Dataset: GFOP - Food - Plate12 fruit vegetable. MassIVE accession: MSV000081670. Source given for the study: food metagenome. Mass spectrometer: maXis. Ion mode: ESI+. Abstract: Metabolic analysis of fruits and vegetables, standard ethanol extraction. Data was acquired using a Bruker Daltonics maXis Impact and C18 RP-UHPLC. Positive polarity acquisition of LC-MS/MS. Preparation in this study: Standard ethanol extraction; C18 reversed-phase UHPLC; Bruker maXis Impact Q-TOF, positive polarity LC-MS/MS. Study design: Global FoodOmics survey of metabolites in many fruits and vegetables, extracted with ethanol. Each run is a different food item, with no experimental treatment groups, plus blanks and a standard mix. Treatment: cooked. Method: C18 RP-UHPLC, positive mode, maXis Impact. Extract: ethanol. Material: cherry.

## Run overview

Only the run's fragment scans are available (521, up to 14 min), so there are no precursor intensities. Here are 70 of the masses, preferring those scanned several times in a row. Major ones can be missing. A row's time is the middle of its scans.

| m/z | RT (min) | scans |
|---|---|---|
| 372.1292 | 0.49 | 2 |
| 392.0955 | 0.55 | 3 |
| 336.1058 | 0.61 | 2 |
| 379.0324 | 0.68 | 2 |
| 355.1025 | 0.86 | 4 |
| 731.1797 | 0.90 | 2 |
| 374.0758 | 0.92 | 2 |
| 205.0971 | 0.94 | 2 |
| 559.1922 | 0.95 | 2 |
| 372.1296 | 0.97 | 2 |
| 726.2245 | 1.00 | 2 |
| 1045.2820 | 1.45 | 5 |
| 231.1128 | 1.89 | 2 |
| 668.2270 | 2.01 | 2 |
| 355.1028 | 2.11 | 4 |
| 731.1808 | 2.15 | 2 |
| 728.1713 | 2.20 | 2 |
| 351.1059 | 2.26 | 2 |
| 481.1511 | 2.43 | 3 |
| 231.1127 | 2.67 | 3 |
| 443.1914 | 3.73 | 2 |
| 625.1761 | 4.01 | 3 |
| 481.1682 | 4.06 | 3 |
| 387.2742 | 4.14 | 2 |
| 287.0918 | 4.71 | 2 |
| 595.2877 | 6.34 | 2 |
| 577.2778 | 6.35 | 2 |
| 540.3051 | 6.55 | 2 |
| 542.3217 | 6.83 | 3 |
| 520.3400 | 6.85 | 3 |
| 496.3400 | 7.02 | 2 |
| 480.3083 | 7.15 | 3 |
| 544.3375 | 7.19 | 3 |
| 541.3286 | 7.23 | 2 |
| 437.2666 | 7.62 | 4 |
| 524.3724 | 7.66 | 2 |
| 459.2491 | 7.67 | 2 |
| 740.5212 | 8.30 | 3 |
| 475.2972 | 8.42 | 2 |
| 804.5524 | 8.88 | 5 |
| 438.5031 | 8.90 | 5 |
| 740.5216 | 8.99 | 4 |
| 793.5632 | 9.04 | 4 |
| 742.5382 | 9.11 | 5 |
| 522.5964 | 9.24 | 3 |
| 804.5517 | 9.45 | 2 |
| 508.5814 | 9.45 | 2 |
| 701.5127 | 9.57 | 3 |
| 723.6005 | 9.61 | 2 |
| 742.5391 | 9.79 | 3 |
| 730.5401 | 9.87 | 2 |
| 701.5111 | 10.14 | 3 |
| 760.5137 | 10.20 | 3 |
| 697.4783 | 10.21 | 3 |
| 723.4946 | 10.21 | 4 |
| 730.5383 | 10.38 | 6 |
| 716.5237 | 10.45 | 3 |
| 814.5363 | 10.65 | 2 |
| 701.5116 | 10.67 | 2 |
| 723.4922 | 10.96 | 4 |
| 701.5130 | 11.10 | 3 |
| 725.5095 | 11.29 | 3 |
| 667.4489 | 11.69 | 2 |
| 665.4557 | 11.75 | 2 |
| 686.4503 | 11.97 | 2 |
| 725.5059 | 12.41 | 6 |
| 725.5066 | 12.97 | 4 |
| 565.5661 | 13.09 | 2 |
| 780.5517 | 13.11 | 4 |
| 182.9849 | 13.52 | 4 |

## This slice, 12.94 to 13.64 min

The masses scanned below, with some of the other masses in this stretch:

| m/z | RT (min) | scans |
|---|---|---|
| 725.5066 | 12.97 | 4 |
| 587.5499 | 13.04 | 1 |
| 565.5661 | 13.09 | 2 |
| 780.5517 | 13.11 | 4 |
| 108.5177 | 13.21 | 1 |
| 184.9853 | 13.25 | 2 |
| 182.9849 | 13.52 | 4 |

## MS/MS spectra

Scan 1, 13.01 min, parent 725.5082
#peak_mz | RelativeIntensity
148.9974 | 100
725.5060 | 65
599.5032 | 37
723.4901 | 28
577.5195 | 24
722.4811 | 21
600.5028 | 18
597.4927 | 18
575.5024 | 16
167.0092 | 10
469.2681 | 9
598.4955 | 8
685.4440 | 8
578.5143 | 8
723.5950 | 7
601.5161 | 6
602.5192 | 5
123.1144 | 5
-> Likely formula C39H75O8P ([M+Na]+, ion C39H75NaO8P+). Estimated probability 0.97.
Peak formulas, by exact mass:
- 725.5060 C39H75NaO8P+ precursor
- 601.5161 C37H70NaO4+
- 599.5032 C37H68NaO4+
- 577.5195 C37H69O4+
- 469.2681 C23H43NaO6P+
- 148.9974 C2H7NaO4P+

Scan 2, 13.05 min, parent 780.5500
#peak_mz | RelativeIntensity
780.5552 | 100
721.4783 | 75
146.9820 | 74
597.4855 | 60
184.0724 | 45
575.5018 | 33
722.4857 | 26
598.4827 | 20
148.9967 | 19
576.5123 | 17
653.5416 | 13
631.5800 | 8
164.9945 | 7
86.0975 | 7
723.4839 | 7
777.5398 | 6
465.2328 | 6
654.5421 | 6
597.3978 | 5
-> A weak lead: PC 34:2, C42H80NO8P, [M+Na]+. Estimated probability 0.59.
Peak formulas, by exact mass:
- 780.5552 C42H80NNaO8P+ precursor
- 722.4857 C39H72NaO8P+•
- 721.4783 C39H71NaO8P+ (loss of C3H9N)
- 148.9967 C2H7NaO4P+
- 146.9820 C2H5NaO4P+

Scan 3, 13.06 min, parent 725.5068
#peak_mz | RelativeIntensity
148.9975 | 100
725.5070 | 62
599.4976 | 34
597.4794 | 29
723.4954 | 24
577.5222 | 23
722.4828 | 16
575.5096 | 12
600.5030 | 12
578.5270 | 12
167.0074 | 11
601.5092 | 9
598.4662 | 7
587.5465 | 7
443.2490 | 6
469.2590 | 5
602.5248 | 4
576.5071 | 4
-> Likely formula C39H75O8P ([M+Na]+, ion C39H75NaO8P+). Estimated probability 0.96.
Peak formulas, by exact mass:
- 725.5070 C39H75NaO8P+ precursor
- 599.4976 C37H68NaO4+
- 167.0074 C2H9NaO5P+
- 148.9975 C2H7NaO4P+

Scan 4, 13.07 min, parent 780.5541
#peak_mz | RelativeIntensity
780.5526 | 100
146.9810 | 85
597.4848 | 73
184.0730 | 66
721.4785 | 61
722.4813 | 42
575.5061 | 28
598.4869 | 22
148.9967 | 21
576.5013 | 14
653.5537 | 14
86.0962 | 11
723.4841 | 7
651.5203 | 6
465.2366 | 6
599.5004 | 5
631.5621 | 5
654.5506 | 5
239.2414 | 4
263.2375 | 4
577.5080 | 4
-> A weak lead: PC 34:2, C42H80NO8P, [M+Na]+. Estimated probability 0.60.
Peak formulas, by exact mass:
- 780.5526 C42H80NNaO8P+ precursor
- 722.4813 C39H72NaO8P+•
- 721.4785 C39H71NaO8P+ (loss of C3H9N)
- 465.2366 C23H39NaO6P+
- 263.2375 C18H31O+
- 148.9967 C2H7NaO4P+
- 146.9810 C2H5NaO4P+
- 86.0962 C5H12N+

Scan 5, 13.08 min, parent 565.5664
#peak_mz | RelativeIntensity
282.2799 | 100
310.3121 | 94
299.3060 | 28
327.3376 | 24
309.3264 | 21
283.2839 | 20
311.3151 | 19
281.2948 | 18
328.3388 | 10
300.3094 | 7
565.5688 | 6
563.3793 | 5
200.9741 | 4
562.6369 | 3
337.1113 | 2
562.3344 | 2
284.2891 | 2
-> Best ion formula, uncertain: C36H73N2O2+. The call may need more than this one scan. Estimated probability 0.83.
Peak formulas, by exact mass:
- 565.5688 C36H73N2O2+ precursor
- 327.3376 C20H43N2O+
- 309.3264 C20H41N2+
- 299.3060 C18H39N2O+
- 282.2799 C18H36NO+
- 281.2948 C18H37N2+
Structure candidates for C36H72N2O2 [M+H]+, most likely first:
- N-[2-(hexadecanoylamino)ethyl]octadecanamide, CCCCCCCCCCCCCCCCCC(=O)NCCNC(=O)CCCCCCCCCCCCCCC: 11%
- CCCCCCCCCCCCCCCC(=O)NCCN(CC)C(=O)CCCCCCCCCCCCCCC (in silico): 5%
- none of these: 84%

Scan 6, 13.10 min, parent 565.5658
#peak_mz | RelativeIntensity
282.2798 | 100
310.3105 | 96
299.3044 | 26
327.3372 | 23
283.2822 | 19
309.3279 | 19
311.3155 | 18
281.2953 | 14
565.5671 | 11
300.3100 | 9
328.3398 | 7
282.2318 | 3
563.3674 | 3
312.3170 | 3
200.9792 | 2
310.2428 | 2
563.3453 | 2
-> Tentatively N-[2-(hexadecanoylamino)ethyl]octadecanamide, CCCCCCCCCCCCCCCCCC(=O)NCCNC(=O)CCCCCCCCCCCCCCC or a related isomer (C36H72N2O2, [M+H]+). Estimated probability 0.58.
Peak formulas, by exact mass:
- 565.5671 C36H73N2O2+ precursor
- 327.3372 C20H43N2O+
- 310.3105 C20H40NO+
- 299.3044 C18H39N2O+
- 282.2798 C18H36NO+
- 281.2953 C18H37N2+

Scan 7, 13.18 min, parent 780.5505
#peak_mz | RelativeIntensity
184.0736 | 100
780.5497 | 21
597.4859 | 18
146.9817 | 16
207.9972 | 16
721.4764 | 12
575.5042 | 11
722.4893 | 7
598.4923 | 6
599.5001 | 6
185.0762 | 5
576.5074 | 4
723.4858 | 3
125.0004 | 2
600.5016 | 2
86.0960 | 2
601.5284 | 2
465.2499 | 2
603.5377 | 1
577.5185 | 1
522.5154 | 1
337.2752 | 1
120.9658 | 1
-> Best ion formula, uncertain: C42H80NNaO8P+. Estimated probability 0.62.
Peak formulas, by exact mass:
- 780.5497 C42H80NNaO8P+ precursor
- 721.4764 C39H71NaO8P+ (loss of C3H9N)
- 575.5042 C37H67O4+
- 207.9972 C3H8NNaO6P+
- 146.9817 C2H5NaO4P+

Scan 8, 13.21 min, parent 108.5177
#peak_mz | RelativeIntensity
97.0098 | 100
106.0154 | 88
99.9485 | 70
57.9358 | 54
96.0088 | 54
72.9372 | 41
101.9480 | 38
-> Reads as inorganic or metal-containing ion. A better scan would help confirm this. Estimated probability 0.78.

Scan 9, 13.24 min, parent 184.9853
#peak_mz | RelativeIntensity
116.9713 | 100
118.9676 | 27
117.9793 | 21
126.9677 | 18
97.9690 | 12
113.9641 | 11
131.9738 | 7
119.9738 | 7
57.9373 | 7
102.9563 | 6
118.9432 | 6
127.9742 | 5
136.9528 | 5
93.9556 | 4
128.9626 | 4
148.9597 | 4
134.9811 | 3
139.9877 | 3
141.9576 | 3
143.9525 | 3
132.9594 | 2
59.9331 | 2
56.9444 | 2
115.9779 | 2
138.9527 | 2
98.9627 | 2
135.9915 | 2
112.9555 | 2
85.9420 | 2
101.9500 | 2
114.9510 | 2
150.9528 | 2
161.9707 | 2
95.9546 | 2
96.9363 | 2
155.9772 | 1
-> Reads as inorganic or metal-containing ion. Estimated probability 0.80.

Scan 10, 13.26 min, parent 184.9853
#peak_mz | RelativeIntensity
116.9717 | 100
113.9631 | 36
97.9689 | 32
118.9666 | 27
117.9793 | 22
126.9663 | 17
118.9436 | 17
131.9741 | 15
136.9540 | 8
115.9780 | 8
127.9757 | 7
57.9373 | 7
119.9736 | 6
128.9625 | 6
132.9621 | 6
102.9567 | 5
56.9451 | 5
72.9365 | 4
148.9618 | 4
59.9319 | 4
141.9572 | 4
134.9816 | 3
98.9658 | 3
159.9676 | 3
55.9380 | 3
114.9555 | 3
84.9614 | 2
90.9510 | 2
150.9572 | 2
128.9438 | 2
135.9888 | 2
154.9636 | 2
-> Reads as inorganic or metal-containing ion. Estimated probability 0.80.

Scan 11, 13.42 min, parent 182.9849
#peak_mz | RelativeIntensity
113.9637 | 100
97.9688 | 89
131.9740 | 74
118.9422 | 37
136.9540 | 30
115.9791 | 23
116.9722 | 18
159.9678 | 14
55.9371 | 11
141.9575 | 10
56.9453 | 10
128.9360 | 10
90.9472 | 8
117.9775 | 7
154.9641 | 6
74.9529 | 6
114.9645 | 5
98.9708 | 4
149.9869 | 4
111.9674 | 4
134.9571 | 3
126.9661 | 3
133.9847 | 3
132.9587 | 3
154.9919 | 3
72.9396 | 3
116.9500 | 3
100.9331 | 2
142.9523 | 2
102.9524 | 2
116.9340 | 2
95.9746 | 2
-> Reads as inorganic or metal-containing ion. Estimated probability 0.80.

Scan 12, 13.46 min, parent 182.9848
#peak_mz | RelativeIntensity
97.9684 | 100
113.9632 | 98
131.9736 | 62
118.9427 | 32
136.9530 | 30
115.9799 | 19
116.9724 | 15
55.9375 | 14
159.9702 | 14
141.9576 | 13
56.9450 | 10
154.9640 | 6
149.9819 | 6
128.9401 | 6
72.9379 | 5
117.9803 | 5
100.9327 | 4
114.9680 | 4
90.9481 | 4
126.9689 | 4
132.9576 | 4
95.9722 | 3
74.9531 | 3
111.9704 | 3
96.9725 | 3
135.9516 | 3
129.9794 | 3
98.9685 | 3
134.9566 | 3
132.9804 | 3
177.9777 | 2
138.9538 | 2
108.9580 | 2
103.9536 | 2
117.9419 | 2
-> Reads as inorganic or metal-containing ion. Estimated probability 0.80.

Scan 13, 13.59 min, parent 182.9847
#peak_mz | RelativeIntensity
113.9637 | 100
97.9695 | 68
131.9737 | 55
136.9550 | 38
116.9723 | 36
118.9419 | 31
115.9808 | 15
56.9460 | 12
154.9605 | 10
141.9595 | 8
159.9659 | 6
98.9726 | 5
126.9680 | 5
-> Reads as inorganic or metal-containing ion. Estimated probability 0.80.

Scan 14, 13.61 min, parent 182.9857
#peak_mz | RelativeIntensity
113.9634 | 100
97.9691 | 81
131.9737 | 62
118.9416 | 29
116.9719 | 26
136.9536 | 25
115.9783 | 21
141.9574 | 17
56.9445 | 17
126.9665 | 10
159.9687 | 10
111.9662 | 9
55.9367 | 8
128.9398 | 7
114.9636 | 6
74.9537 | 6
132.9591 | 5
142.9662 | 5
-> Reads as inorganic or metal-containing ion. Estimated probability 0.80.

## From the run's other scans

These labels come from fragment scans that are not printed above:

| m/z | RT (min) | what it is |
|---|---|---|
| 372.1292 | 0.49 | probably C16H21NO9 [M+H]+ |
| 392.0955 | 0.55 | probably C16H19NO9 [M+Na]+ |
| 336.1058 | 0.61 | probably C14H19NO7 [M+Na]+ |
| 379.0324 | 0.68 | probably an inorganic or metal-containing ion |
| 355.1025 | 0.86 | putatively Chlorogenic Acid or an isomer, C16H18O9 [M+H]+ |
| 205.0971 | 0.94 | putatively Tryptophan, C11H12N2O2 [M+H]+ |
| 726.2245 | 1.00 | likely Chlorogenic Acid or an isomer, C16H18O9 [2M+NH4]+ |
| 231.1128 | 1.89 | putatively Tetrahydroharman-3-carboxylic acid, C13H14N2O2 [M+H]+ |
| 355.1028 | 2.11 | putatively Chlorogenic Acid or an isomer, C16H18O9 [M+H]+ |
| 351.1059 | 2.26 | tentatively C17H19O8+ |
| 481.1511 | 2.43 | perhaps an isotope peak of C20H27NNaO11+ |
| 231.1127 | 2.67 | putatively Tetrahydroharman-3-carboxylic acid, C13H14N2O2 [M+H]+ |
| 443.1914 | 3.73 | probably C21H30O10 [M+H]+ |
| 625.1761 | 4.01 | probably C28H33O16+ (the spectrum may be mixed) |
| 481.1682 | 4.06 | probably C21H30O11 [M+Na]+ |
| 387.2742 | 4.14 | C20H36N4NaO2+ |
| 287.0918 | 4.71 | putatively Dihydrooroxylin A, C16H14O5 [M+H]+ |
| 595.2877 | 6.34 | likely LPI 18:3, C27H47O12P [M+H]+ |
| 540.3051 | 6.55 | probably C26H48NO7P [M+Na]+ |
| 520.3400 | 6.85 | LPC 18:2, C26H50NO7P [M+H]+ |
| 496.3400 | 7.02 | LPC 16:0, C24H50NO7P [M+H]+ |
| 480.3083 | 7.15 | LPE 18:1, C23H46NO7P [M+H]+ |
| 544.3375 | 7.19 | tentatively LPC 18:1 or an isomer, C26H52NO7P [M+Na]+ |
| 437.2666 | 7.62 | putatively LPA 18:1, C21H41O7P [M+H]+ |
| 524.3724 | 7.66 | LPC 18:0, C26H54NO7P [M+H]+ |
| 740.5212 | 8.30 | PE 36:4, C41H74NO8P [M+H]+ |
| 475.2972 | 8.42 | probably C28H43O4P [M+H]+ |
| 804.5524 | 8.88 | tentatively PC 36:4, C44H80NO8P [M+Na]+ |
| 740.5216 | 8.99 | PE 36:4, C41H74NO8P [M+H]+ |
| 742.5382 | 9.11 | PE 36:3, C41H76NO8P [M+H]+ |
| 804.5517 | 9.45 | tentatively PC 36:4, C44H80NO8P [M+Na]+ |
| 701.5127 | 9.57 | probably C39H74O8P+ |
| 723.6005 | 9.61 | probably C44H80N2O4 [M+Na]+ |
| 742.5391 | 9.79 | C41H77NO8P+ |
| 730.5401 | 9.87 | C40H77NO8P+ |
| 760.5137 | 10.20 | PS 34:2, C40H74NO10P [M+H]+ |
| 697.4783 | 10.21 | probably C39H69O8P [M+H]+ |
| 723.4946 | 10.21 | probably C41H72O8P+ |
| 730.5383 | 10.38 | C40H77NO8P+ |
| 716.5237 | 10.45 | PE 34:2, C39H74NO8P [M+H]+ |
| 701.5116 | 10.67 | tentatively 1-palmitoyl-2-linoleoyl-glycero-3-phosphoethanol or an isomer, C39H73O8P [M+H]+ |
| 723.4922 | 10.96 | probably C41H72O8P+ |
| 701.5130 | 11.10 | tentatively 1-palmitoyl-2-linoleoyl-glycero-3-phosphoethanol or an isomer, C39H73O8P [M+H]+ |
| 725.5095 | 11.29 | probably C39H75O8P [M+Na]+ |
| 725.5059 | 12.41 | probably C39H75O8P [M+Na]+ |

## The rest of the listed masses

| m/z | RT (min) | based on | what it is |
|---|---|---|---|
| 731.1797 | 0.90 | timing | probably [2M+Na]+ of the molecule that gives 355.1025 (putatively Chlorogenic Acid or an isomer) |
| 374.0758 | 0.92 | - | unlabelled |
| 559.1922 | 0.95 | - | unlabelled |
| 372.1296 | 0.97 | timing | probably [M+NH4]+ of the molecule that gives 726.2245 (likely Chlorogenic Acid or an isomer) |
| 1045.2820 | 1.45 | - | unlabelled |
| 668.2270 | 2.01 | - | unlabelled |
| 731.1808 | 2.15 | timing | probably [2M+Na]+ of the molecule that gives 355.1028 (putatively Chlorogenic Acid or an isomer) |
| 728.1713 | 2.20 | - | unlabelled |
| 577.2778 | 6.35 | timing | probably [M+H-H2O]+ of the molecule that gives 595.2877 (likely LPI 18:3) |
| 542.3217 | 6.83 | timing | probably [M+Na]+ of the molecule that gives 520.3400 (LPC 18:2) |
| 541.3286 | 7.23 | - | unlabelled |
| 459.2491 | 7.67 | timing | probably [M+Na]+ of the molecule that gives 437.2666 (putatively LPA 18:1) |
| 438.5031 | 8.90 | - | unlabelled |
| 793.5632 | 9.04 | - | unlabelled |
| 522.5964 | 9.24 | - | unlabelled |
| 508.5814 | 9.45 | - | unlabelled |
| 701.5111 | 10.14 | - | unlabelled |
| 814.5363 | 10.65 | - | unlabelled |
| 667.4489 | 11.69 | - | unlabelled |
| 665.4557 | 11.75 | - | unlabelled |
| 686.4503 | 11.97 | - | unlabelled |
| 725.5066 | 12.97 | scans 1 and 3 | probably C39H75O8P [M+Na]+ |
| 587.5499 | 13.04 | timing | probably [M+Na]+ of the molecule that gives 565.5661 (tentatively N-[2-(hexadecanoylamino)ethyl]octadecanamide or an isomer), usually a lab contaminant |
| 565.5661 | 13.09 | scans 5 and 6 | tentatively N-[2-(hexadecanoylamino)ethyl]octadecanamide or an isomer, C36H72N2O2 [M+H]+, usually a lab contaminant |
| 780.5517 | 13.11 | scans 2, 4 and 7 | tentatively PC 34:2, C42H80NO8P [M+Na]+ |
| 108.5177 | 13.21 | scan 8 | probably an inorganic or metal-containing ion |
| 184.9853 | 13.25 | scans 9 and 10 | probably an inorganic or metal-containing ion |
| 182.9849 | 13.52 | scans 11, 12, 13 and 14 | probably an inorganic or metal-containing ion |

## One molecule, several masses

- At 0.86 min, 2 masses probably come from one molecule, putatively Chlorogenic Acid or an isomer (C16H18O9): 355.1025 [M+H]+ and 731.1797 [2M+Na]+.
- At 1.00 min, 2 masses probably come from one molecule, likely Chlorogenic Acid or an isomer (C16H18O9): 726.2245 [2M+NH4]+ and 372.1296 [M+NH4]+.
- At 2.11 min, 2 masses probably come from one molecule, putatively Chlorogenic Acid or an isomer (C16H18O9): 355.1028 [M+H]+ and 731.1808 [2M+Na]+.
- At 6.34 min, 2 masses probably come from one molecule, likely LPI 18:3 (C27H47O12P): 595.2877 [M+H]+ and 577.2778 [M+H-H2O]+.
- At 6.85 min, 2 masses probably come from one molecule, LPC 18:2 (C26H50NO7P): 520.3400 [M+H]+ and 542.3217 [M+Na]+.
- At 7.62 min, 2 masses probably come from one molecule, putatively LPA 18:1 (C21H41O7P): 437.2666 [M+H]+ and 459.2491 [M+Na]+.
- At 13.09 min, 2 masses probably come from one molecule, tentatively N-[2-(hexadecanoylamino)ethyl]octadecanamide or an isomer (C36H72N2O2), usually a lab contaminant: 565.5661 [M+H]+ and 587.5499 [M+Na]+.